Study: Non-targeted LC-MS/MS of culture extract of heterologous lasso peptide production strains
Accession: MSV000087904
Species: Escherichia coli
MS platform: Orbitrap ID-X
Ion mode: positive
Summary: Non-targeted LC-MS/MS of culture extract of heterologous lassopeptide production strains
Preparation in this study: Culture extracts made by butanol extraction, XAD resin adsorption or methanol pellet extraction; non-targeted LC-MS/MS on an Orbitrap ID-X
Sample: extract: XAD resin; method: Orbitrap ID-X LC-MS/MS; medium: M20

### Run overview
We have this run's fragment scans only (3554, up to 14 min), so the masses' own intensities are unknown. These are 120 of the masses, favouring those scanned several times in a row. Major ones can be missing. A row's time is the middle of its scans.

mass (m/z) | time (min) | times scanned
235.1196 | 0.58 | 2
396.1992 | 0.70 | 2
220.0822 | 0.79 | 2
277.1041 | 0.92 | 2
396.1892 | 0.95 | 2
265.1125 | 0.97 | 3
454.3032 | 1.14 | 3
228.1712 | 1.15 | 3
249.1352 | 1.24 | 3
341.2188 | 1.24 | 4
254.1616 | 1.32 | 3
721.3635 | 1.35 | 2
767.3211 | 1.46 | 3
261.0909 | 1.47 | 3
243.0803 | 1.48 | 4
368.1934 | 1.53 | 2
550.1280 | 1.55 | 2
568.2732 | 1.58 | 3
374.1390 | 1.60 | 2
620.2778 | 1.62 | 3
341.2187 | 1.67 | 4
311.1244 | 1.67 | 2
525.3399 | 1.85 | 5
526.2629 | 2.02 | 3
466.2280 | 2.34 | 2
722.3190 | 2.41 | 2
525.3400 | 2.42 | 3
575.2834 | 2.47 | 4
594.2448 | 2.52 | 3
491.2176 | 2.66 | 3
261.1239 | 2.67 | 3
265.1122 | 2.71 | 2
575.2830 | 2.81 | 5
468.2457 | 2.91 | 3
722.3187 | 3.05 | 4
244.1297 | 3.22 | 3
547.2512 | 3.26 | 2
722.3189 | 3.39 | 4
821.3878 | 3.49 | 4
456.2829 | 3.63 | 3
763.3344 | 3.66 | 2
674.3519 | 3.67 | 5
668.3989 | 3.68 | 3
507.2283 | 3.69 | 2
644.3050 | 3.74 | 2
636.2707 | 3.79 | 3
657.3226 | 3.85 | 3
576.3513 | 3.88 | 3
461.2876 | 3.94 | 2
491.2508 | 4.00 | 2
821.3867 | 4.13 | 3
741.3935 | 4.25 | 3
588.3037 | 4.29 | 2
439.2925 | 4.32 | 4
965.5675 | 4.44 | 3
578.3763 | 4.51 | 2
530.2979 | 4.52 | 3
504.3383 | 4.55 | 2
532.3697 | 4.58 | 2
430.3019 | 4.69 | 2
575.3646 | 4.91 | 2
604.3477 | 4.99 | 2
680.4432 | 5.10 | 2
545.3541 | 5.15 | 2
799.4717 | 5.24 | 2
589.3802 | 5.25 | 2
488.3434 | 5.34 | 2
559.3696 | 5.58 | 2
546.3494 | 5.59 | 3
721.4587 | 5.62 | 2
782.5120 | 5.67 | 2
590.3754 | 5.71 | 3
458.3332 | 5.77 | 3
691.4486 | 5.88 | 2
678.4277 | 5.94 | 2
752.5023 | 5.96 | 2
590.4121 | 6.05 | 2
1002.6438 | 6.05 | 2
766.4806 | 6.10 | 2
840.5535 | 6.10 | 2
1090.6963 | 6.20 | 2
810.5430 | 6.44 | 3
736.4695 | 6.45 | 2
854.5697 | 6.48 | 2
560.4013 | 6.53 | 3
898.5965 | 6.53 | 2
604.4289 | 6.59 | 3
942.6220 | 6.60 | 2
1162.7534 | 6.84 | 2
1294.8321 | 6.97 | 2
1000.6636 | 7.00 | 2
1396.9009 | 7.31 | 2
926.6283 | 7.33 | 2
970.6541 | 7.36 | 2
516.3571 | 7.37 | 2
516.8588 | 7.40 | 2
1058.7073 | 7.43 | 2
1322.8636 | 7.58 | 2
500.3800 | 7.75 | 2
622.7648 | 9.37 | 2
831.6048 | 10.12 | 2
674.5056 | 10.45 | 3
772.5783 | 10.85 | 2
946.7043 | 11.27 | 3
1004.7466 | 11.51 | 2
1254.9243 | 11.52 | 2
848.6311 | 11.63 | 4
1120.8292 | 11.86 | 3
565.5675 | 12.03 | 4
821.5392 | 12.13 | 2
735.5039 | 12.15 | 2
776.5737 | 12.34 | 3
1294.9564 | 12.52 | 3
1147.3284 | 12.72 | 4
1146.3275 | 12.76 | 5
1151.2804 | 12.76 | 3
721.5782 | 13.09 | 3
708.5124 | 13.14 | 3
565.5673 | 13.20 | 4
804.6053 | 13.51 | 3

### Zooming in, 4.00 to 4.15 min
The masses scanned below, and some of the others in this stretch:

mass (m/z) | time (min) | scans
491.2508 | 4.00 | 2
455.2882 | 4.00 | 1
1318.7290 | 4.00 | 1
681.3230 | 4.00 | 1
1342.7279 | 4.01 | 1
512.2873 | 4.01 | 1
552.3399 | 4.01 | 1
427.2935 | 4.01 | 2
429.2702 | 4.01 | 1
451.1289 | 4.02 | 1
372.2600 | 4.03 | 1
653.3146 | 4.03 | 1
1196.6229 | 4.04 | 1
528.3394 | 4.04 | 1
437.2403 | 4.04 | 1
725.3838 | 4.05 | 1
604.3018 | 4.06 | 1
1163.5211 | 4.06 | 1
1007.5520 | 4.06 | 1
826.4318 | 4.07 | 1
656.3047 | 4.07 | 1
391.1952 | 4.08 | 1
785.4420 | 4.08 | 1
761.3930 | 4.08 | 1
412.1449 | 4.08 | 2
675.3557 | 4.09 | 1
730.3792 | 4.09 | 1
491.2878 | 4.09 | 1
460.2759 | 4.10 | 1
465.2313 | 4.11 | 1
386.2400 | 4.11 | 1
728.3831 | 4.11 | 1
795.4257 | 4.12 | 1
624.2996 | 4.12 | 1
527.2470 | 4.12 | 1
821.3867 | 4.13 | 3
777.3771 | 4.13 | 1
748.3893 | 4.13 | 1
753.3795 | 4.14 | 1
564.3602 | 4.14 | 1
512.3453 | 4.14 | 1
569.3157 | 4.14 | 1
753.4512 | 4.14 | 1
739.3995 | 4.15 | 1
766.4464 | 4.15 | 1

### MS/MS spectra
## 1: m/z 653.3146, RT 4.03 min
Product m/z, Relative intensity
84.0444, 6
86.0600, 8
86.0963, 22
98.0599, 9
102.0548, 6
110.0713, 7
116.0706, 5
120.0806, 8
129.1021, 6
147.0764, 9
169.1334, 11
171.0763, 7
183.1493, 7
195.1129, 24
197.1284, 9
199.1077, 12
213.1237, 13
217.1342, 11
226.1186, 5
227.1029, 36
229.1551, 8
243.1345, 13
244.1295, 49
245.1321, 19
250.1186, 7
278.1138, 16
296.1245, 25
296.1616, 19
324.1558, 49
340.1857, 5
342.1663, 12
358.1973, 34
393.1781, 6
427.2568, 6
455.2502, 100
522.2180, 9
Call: Likely formula C29H44N6O11 ([M+H]+, ion C29H45N6O11+). This scan alone may not settle the call.
Peaks: m/z 84.0444 C4H6NO+; m/z 86.0600 C4H8NO+; m/z 86.0963 C5H12N+; m/z 98.0599 C5H8NO+; m/z 102.0548 C4H8NO2+; m/z 110.0713 C5H8N3+; m/z 116.0706 C5H10NO2+; m/z 120.0806 C8H10N+; m/z 129.1021 C6H13N2O+; m/z 147.0764 C5H11N2O3+; m/z 169.1334 C9H17N2O+; m/z 171.0763 C7H11N2O3+; m/z 183.1493 C10H19N2O+; m/z 195.1129 C10H15N2O2+; m/z 197.1284 C10H17N2O2+; m/z 199.1077 C9H15N2O3+; m/z 213.1237 C10H17N2O3+; m/z 217.1342 C13H17N2O+; m/z 226.1186 C10H16N3O3+; m/z 227.1029 C10H15N2O4+; m/z 229.1551 C11H21N2O3+; m/z 244.1295 C10H18N3O4+; m/z 250.1186 C12H16N3O3+; m/z 278.1138 C13H16N3O4+; m/z 296.1245 C13H18N3O5+; m/z 296.1616 C14H22N3O4+; m/z 324.1558 C15H22N3O5+; m/z 342.1663 C15H24N3O6+; m/z 358.1973 C16H28N3O6+; m/z 393.1781 C18H25N4O6+; m/z 522.2180 C23H32N5O9+

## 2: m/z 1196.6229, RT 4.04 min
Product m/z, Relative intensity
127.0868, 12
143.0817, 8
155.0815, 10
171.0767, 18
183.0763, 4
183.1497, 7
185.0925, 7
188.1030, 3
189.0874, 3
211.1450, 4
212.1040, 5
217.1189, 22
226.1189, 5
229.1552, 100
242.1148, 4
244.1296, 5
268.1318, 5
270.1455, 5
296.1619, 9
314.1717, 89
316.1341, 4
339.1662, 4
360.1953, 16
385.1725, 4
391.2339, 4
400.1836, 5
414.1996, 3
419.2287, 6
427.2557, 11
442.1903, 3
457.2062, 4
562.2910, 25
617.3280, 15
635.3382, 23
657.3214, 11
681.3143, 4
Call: Fragments with one fitting formula: 171.0767 C7H11N2O3+, 155.0815 C7H11N2O2+, 143.0817 C6H11N2O2+, 127.0868 C6H11N2O+.

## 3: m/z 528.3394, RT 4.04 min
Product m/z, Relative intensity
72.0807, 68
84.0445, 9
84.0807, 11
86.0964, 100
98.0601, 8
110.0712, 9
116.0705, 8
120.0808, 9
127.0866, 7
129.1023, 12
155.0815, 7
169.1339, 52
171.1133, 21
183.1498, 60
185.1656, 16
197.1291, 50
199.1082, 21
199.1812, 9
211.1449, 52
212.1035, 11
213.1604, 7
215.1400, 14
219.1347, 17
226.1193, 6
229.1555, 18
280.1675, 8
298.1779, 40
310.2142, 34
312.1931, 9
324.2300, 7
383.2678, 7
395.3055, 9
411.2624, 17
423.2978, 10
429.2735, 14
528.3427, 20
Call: Ion formula probably C25H46N5O7+. Another ion of the same compound would help confirm this.
Peaks: m/z 72.0807 C4H10N+; m/z 84.0445 C4H6NO+; m/z 84.0807 C5H10N+; m/z 86.0964 C5H12N+; m/z 98.0601 C5H8NO+; m/z 110.0712 C5H8N3+; m/z 116.0705 C5H10NO2+; m/z 120.0808 C8H10N+; m/z 127.0866 C6H11N2O+; m/z 129.1023 C6H13N2O+; m/z 155.0815 C7H11N2O2+; m/z 169.1339 C9H17N2O+; m/z 171.1133 C8H15N2O2+; m/z 183.1498 C10H19N2O+; m/z 185.1656 C10H21N2O+; m/z 197.1291 C10H17N2O2+; m/z 199.1082 C9H15N2O3+; m/z 199.1812 C11H23N2O+; m/z 211.1449 C11H19N2O2+; m/z 212.1035 C9H14N3O3+; m/z 213.1604 C11H21N2O2+; m/z 215.1400 C10H19N2O3+; m/z 219.1347 C9H19N2O4+; m/z 226.1193 C10H16N3O3+; m/z 229.1555 C11H21N2O3+; m/z 298.1779 C16H26O5+•; m/z 310.2142 C18H30O4+•; m/z 423.2978 C22H39N4O4+; m/z 528.3427 C25H46N5O7+ precursor

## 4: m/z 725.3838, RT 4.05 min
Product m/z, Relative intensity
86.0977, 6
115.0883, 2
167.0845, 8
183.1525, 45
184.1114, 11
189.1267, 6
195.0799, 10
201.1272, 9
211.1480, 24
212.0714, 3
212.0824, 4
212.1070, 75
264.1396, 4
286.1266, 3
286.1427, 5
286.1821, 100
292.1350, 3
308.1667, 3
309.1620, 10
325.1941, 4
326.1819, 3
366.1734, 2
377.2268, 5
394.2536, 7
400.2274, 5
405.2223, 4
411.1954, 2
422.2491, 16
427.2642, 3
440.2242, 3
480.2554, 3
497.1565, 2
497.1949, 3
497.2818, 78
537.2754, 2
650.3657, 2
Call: Likely formula C32H52N8O11 ([M+H]+, ion C32H53N8O11+).
Peaks: m/z 184.1114 C13H14N+; m/z 189.1267 C13H17O+; m/z 195.0799 C14H11O+; m/z 201.1272 C14H17O+; m/z 211.1480 C16H19+; m/z 212.0824 C12H10N3O+; m/z 212.1070 C14H14NO+; m/z 309.1620 C8H21N8O5+

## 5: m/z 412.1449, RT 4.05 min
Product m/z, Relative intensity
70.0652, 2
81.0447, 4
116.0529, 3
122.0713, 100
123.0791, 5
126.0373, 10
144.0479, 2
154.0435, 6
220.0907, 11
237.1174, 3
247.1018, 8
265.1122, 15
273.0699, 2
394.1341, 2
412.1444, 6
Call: Tentative formulas, best first: C20H22N5O3S+ 0.80. The first would be C20H21N5O3S as [M+H]+. Under C20H22N5O3S+: fragments: 265.1122 C12H17N4OS+, 247.1018 C12H15N4S+, 220.0907 C11H14N3S+, 154.0435 C6H8N3S+, 126.0373 C6H8NS+, 122.0713 C6H8N3+, 81.0447 C4H5N2+.

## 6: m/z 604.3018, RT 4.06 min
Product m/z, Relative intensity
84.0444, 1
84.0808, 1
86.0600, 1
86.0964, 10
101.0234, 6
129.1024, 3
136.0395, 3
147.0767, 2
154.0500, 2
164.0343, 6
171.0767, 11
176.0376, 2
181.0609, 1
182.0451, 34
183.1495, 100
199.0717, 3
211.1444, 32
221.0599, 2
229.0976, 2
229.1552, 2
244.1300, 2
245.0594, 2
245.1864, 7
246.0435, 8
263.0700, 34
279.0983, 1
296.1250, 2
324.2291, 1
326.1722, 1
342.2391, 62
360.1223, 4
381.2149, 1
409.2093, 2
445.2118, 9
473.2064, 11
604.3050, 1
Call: Fragments with one fitting formula: 171.0767 C7H11N2O3+, 101.0234 C4H5O3+, 86.0964 C5H12N+.

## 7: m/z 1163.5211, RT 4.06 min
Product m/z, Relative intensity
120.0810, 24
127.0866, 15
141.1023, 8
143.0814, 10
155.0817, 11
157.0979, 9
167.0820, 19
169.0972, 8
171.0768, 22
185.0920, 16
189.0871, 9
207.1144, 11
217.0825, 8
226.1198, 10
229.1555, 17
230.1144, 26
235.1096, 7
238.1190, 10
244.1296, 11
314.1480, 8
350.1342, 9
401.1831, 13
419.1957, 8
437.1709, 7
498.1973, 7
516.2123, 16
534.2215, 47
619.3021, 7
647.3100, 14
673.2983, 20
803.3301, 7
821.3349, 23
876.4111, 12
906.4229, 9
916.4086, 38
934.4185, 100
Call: Fragments with one fitting formula: 171.0768 C7H11N2O3+, 169.0972 C8H13N2O2+, 167.0820 C8H11N2O2+, 155.0817 C7H11N2O2+, 143.0814 C6H11N2O2+, 141.1023 C7H13N2O+, 127.0866 C6H11N2O+, 120.0810 C8H10N+. Commonly read as 120.0810 (phenylalanine immonium), though other structures fit.

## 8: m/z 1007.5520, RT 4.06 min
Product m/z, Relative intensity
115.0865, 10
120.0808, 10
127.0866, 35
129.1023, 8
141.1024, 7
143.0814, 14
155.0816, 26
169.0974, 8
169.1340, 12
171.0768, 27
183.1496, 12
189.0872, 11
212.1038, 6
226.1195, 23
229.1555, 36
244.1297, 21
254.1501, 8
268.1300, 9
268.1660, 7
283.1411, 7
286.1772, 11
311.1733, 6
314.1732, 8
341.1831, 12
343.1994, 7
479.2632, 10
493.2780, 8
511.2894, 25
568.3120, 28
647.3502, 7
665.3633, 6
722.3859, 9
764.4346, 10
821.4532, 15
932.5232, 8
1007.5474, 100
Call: Fragments with one fitting formula: 171.0768 C7H11N2O3+, 169.1340 C9H17N2O+, 169.0974 C8H13N2O2+, 155.0816 C7H11N2O2+, 143.0814 C6H11N2O2+, 141.1024 C7H13N2O+, 129.1023 C6H13N2O+, 127.0866 C6H11N2O+, 120.0808 C8H10N+, 115.0865 C5H11N2O+. Commonly read as 120.0808 (phenylalanine immonium), though other structures fit.

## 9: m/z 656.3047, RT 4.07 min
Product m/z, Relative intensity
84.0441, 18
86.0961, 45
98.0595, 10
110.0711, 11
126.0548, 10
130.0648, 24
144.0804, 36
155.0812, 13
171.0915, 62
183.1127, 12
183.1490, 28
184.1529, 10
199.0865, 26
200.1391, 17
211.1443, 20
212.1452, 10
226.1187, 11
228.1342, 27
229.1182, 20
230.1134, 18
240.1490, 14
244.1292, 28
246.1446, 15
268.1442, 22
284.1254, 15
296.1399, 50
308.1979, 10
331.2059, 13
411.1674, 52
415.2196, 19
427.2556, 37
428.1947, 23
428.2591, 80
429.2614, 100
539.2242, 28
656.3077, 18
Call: Likely formula C31H41N7O9 ([M+H]+, ion C31H42N7O9+). This scan alone may not settle the call.
Peaks: m/z 84.0441 C4H6NO+; m/z 86.0961 C5H12N+; m/z 98.0595 C5H8NO+; m/z 110.0711 C5H8N3+; m/z 126.0548 C6H8NO2+; m/z 130.0648 C9H8N+; m/z 144.0804 C10H10N+; m/z 155.0812 C7H11N2O2+; m/z 171.0915 C11H11N2+; m/z 183.1127 C9H15N2O2+; m/z 183.1490 C10H19N2O+; m/z 199.0865 C12H11N2O+; m/z 200.1391 C9H18N3O2+; m/z 211.1443 C11H19N2O2+; m/z 226.1187 C10H16N3O3+; m/z 228.1342 C10H18N3O3+; m/z 229.1182 C10H17N2O4+; m/z 230.1134 C9H16N3O4+; m/z 240.1490 C15H18N3+; m/z 244.1292 C10H18N3O4+; m/z 246.1446 C10H20N3O4+; m/z 268.1442 C16H18N3O+; m/z 296.1399 C17H18N3O2+; m/z 308.1979 C16H26N3O3+; m/z 331.2059 C24H27O+; m/z 411.1674 C21H23N4O5+; m/z 415.2196 C18H31N4O7+; m/z 427.2556 C20H35N4O6+; m/z 539.2242 C26H31N6O7+; m/z 656.3077 C31H42N7O9+ precursor

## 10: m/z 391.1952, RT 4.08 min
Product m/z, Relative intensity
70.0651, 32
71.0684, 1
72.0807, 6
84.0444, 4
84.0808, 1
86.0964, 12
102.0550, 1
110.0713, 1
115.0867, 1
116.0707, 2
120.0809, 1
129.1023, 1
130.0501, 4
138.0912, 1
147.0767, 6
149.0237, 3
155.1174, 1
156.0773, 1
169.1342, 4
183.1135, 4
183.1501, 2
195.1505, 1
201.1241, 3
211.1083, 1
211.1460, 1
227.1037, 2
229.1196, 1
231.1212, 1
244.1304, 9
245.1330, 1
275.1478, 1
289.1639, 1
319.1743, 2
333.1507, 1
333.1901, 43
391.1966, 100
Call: Tentative formulas, best first: C14H27N6O7+ 0.08. Fragments with one fitting formula: 169.1342 C9H17N2O+, 147.0767 C5H11N2O3+, 130.0501 C5H8NO3+, 86.0964 C5H12N+, 84.0444 C4H6NO+, 72.0807 C4H10N+, 70.0651 C4H8N+. Commonly read as 86.0964 (leucine or isoleucine immonium), 70.0651 (proline immonium), though other structures fit.

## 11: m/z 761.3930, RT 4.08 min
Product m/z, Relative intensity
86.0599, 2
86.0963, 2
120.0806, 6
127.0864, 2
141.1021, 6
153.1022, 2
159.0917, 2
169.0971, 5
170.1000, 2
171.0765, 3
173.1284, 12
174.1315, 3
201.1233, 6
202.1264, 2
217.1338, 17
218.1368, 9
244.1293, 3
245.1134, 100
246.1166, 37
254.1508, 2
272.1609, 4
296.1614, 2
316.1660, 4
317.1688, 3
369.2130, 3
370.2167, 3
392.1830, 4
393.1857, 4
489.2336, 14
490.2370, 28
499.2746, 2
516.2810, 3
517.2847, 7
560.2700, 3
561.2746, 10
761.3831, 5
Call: Fragments with one fitting formula: 173.1284 C8H17N2O2+, 141.1021 C7H13N2O+, 120.0806 C8H10N+.

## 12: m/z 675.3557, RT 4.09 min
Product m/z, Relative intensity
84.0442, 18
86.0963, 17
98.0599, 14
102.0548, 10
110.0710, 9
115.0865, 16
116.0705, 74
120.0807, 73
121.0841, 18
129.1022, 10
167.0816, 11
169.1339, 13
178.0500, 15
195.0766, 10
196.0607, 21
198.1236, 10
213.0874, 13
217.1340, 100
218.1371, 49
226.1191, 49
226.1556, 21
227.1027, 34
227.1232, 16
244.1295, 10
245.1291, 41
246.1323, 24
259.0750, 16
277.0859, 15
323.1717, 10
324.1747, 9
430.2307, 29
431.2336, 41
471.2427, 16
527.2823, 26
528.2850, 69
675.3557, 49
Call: Fragments with one fitting formula: 169.1339 C9H17N2O+, 167.0816 C8H11N2O2+, 129.1022 C6H13N2O+, 120.0807 C8H10N+, 116.0705 C5H10NO2+, 115.0865 C5H11N2O+, 110.0710 C5H8N3+, 102.0548 C4H8NO2+, 98.0599 C5H8NO+, 86.0963 C5H12N+, 84.0442 C4H6NO+. Commonly read as 120.0807 (phenylalanine immonium), 86.0963 (leucine or isoleucine immonium), 84.0442 (glutamate or glutamine fragment), though other structures fit.

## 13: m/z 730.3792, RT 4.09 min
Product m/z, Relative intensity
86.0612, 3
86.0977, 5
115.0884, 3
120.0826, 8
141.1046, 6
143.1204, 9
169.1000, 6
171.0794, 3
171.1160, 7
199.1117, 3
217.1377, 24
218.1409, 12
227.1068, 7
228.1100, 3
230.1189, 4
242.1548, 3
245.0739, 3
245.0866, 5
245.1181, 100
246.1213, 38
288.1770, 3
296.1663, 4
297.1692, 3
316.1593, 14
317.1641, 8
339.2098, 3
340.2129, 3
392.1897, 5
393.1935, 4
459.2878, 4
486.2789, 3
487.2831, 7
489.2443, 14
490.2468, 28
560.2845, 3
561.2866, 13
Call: Ion formula probably C35H52N7O10+. Another ion of the same compound would help confirm this.
Peaks: m/z 171.1160 C13H15+; m/z 227.1068 C15H15O2+; m/z 245.0866 C7H17O9+; m/z 245.1181 C15H17O3+; m/z 317.1641 C21H21N2O+; m/z 392.1897 C13H26N7O7+; m/z 459.2878 C27H35N6O+

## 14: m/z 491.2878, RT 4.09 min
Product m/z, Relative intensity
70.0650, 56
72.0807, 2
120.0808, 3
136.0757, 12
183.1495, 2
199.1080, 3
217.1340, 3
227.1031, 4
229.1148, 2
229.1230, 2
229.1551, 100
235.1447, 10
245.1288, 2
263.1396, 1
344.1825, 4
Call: Likely formula C25H38N4O6 ([M+H]+, ion C25H39N4O6+).
Peaks: m/z 70.0650 C4H8N+; m/z 136.0757 C8H10NO+; m/z 227.1031 C10H15N2O4+; m/z 229.1551 C11H21N2O3+; m/z 235.1447 C13H19N2O2+; m/z 344.1825 C15H26N3O6+
Possible structures for C25H38N4O6 [M+H]+ (probability): tyrosyl-l-valyl-l-prolyl-l-leucine, CC(C)CC(NC(=O)C1CCCN1C(=O)C(NC(=O)C(N)Cc1ccc(O)cc1)C(C)C)C(=O)O (0.18); CCC(C)C(NC(=O)C1CCCN1C(=O)C(NC(=O)C(N)Cc1ccc(O)cc1)C(C)C)C(=O)O (in silico) (0.03); something else (0.79)

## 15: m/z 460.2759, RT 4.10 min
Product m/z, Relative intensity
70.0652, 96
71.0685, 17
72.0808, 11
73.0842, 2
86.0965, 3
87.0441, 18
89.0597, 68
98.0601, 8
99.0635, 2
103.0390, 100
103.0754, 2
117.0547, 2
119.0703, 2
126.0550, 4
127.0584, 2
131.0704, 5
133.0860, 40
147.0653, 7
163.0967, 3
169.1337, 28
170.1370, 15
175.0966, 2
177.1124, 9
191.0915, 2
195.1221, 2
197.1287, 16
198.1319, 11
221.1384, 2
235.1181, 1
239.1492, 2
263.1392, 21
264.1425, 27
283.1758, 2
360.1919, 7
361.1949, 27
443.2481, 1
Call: Ion formula probably C19H42NO11+.
Peaks: m/z 87.0441 C4H7O2+; m/z 89.0597 C4H9O2+; m/z 103.0390 C4H7O3+; m/z 131.0704 C6H11O3+; m/z 147.0653 C6H11O4+; m/z 177.1124 C8H17O4+

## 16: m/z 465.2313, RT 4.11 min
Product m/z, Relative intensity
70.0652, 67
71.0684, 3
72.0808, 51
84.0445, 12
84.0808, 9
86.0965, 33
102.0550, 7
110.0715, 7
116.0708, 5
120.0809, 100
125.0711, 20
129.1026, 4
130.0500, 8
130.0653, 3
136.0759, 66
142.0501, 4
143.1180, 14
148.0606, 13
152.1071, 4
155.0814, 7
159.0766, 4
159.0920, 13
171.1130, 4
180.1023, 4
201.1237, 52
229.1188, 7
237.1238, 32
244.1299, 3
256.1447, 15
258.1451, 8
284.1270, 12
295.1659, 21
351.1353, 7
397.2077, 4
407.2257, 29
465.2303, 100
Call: Tentative formulas, best first: C17H33N6O9+ 0.11. Fragments with one fitting formula: 159.0920 C10H11N2+, 155.0814 C7H11N2O2+, 148.0606 C5H10NO4+, 143.1180 C7H15N2O+, 136.0759 C8H10NO+, 130.0500 C5H8NO3+, 125.0711 C6H9N2O+, 120.0809 C8H10N+, 110.0715 C5H8N3+, 102.0550 C4H8NO2+, 86.0965 C5H12N+, 84.0808 C5H10N+, 84.0445 C4H6NO+, 72.0808 C4H10N+, 70.0652 C4H8N+. Commonly read as 136.0759 (tyrosine immonium), 120.0809 (phenylalanine immonium), 86.0965 (leucine or isoleucine immonium), though other structures fit.

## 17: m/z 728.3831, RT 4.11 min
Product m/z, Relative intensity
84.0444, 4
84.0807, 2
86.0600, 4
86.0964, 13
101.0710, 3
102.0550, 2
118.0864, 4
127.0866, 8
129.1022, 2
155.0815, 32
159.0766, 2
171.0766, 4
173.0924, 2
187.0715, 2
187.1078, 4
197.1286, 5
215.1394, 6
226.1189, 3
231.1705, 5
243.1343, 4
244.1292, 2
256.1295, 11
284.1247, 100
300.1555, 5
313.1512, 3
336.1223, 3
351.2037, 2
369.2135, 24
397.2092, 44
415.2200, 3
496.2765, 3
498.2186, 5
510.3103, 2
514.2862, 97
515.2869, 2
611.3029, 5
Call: Ion formula probably C32H54N7O12+. Another ion of the same compound would help confirm this.
Peaks: m/z 84.0444 C4H6NO+; m/z 86.0964 C5H12N+; m/z 127.0866 C6H11N2O+; m/z 155.0815 C7H11N2O2+; m/z 197.1286 C10H17N2O2+; m/z 215.1394 C10H19N2O3+; m/z 231.1705 C11H23N2O3+; m/z 243.1343 C11H19N2O4+; m/z 256.1295 C11H18N3O4+; m/z 300.1555 C13H22N3O5+; m/z 397.2092 C18H29N4O6+; m/z 498.2186 C21H32N5O9+; m/z 611.3029 C27H43N6O10+

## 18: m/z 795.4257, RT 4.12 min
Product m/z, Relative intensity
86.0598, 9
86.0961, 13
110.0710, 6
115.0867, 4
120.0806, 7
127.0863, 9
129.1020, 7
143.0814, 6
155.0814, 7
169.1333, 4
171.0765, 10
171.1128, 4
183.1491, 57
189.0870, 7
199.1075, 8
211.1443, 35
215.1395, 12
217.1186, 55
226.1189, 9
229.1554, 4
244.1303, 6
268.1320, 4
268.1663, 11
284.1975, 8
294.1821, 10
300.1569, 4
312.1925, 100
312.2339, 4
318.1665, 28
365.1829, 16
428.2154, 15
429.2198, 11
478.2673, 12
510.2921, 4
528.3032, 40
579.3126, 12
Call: Ion formula probably C36H59N8O12+. Another ion of the same compound would help confirm this.
Peaks: m/z 86.0598 C4H8NO+; m/z 86.0961 C5H12N+; m/z 110.0710 C5H8N3+; m/z 120.0806 C8H10N+; m/z 127.0863 C6H11N2O+; m/z 129.1020 C6H13N2O+; m/z 143.0814 C6H11N2O2+; m/z 155.0814 C7H11N2O2+; m/z 169.1333 C9H17N2O+; m/z 171.0765 C7H11N2O3+; m/z 171.1128 C8H15N2O2+; m/z 183.1491 C10H19N2O+; m/z 189.0870 C7H13N2O4+; m/z 199.1075 C9H15N2O3+; m/z 211.1443 C11H19N2O2+; m/z 215.1395 C10H19N2O3+; m/z 217.1186 C9H17N2O4+; m/z 226.1189 C10H16N3O3+; m/z 268.1663 C13H22N3O3+; m/z 284.1975 C14H26N3O3+; m/z 294.1821 C15H24N3O3+; m/z 300.1569 C14H18N7O+; m/z 478.2673 C23H36N5O6+

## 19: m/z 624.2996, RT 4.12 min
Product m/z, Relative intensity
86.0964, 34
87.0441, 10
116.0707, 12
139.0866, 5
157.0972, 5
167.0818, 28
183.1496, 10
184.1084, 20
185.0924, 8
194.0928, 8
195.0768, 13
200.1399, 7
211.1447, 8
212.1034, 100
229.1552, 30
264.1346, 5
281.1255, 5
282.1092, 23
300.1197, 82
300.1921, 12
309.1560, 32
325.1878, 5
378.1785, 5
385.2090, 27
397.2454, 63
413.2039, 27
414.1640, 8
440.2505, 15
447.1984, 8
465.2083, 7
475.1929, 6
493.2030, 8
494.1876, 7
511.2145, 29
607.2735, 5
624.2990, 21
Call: Tentative formulas, best first: C27H42N7O10+ 0.20. Losses from the precursor: C12H20O10 to 300.1921. Fragments with one fitting formula: 167.0818 C8H11N2O2+, 157.0972 C7H13N2O2+, 116.0707 C5H10NO2+, 87.0441 C4H7O2+, 86.0964 C5H12N+. Commonly read as 86.0964 (leucine or isoleucine immonium), though other structures fit.

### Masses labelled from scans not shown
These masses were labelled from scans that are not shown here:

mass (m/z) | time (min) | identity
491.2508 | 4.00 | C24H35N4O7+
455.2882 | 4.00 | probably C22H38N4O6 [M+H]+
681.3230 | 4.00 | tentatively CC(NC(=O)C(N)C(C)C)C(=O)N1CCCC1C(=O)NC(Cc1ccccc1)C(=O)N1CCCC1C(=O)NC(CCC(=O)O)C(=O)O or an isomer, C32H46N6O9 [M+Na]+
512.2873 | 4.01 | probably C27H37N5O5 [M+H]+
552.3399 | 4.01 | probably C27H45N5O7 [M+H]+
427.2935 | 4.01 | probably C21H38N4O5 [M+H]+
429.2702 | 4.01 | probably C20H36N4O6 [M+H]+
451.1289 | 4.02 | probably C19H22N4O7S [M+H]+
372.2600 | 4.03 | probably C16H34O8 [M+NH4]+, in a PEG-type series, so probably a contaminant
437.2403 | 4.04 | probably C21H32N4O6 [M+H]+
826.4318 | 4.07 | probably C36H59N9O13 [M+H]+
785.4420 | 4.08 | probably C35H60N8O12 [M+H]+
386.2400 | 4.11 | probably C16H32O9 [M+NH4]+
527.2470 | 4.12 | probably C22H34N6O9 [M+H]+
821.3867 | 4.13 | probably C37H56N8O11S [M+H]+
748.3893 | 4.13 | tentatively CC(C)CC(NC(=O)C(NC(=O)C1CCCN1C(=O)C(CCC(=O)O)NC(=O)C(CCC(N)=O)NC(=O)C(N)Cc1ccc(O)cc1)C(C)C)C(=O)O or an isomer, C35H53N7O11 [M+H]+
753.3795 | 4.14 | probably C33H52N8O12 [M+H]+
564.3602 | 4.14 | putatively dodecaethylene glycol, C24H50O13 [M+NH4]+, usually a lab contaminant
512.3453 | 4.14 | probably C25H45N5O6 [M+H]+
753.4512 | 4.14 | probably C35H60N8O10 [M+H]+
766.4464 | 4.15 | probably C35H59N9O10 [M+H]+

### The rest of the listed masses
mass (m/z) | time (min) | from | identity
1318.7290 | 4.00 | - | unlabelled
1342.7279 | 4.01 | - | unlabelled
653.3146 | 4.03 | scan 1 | probably C29H44N6O11 [M+H]+
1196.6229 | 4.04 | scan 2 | unlabelled
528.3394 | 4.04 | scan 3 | tentatively C25H46N5O7+
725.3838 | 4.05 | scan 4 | probably C32H52N8O11 [M+H]+
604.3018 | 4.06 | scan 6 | unlabelled
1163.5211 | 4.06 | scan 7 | unlabelled
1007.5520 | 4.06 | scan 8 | unlabelled
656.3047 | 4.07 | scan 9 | probably C31H41N7O9 [M+H]+
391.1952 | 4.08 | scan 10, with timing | probably [M+Na]+ of the molecule that gives 386.2400 (C16H32O9)
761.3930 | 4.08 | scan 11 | unlabelled
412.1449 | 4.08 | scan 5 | unlabelled
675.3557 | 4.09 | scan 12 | unlabelled
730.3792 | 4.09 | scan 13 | tentatively C35H52N7O10+
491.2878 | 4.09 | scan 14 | probably C25H38N4O6 [M+H]+
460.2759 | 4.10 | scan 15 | tentatively C19H42NO11+
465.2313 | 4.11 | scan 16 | unlabelled
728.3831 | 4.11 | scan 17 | tentatively C32H54N7O12+
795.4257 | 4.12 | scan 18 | tentatively C36H59N8O12+
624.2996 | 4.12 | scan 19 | unlabelled
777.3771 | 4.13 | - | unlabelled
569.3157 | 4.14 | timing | probably [M+Na]+ of the molecule that gives 564.3602 (putatively dodecaethylene glycol), usually a lab contaminant
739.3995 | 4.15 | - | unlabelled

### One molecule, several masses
- At 4.11 min, 2 masses probably come from one molecule, C16H32O9: 386.2400 [M+NH4]+ and 391.1952 [M+Na]+.
- At 4.14 min, 2 masses probably come from one molecule, putatively dodecaethylene glycol (C24H50O13), usually a lab contaminant: 564.3602 [M+NH4]+ and 569.3157 [M+Na]+.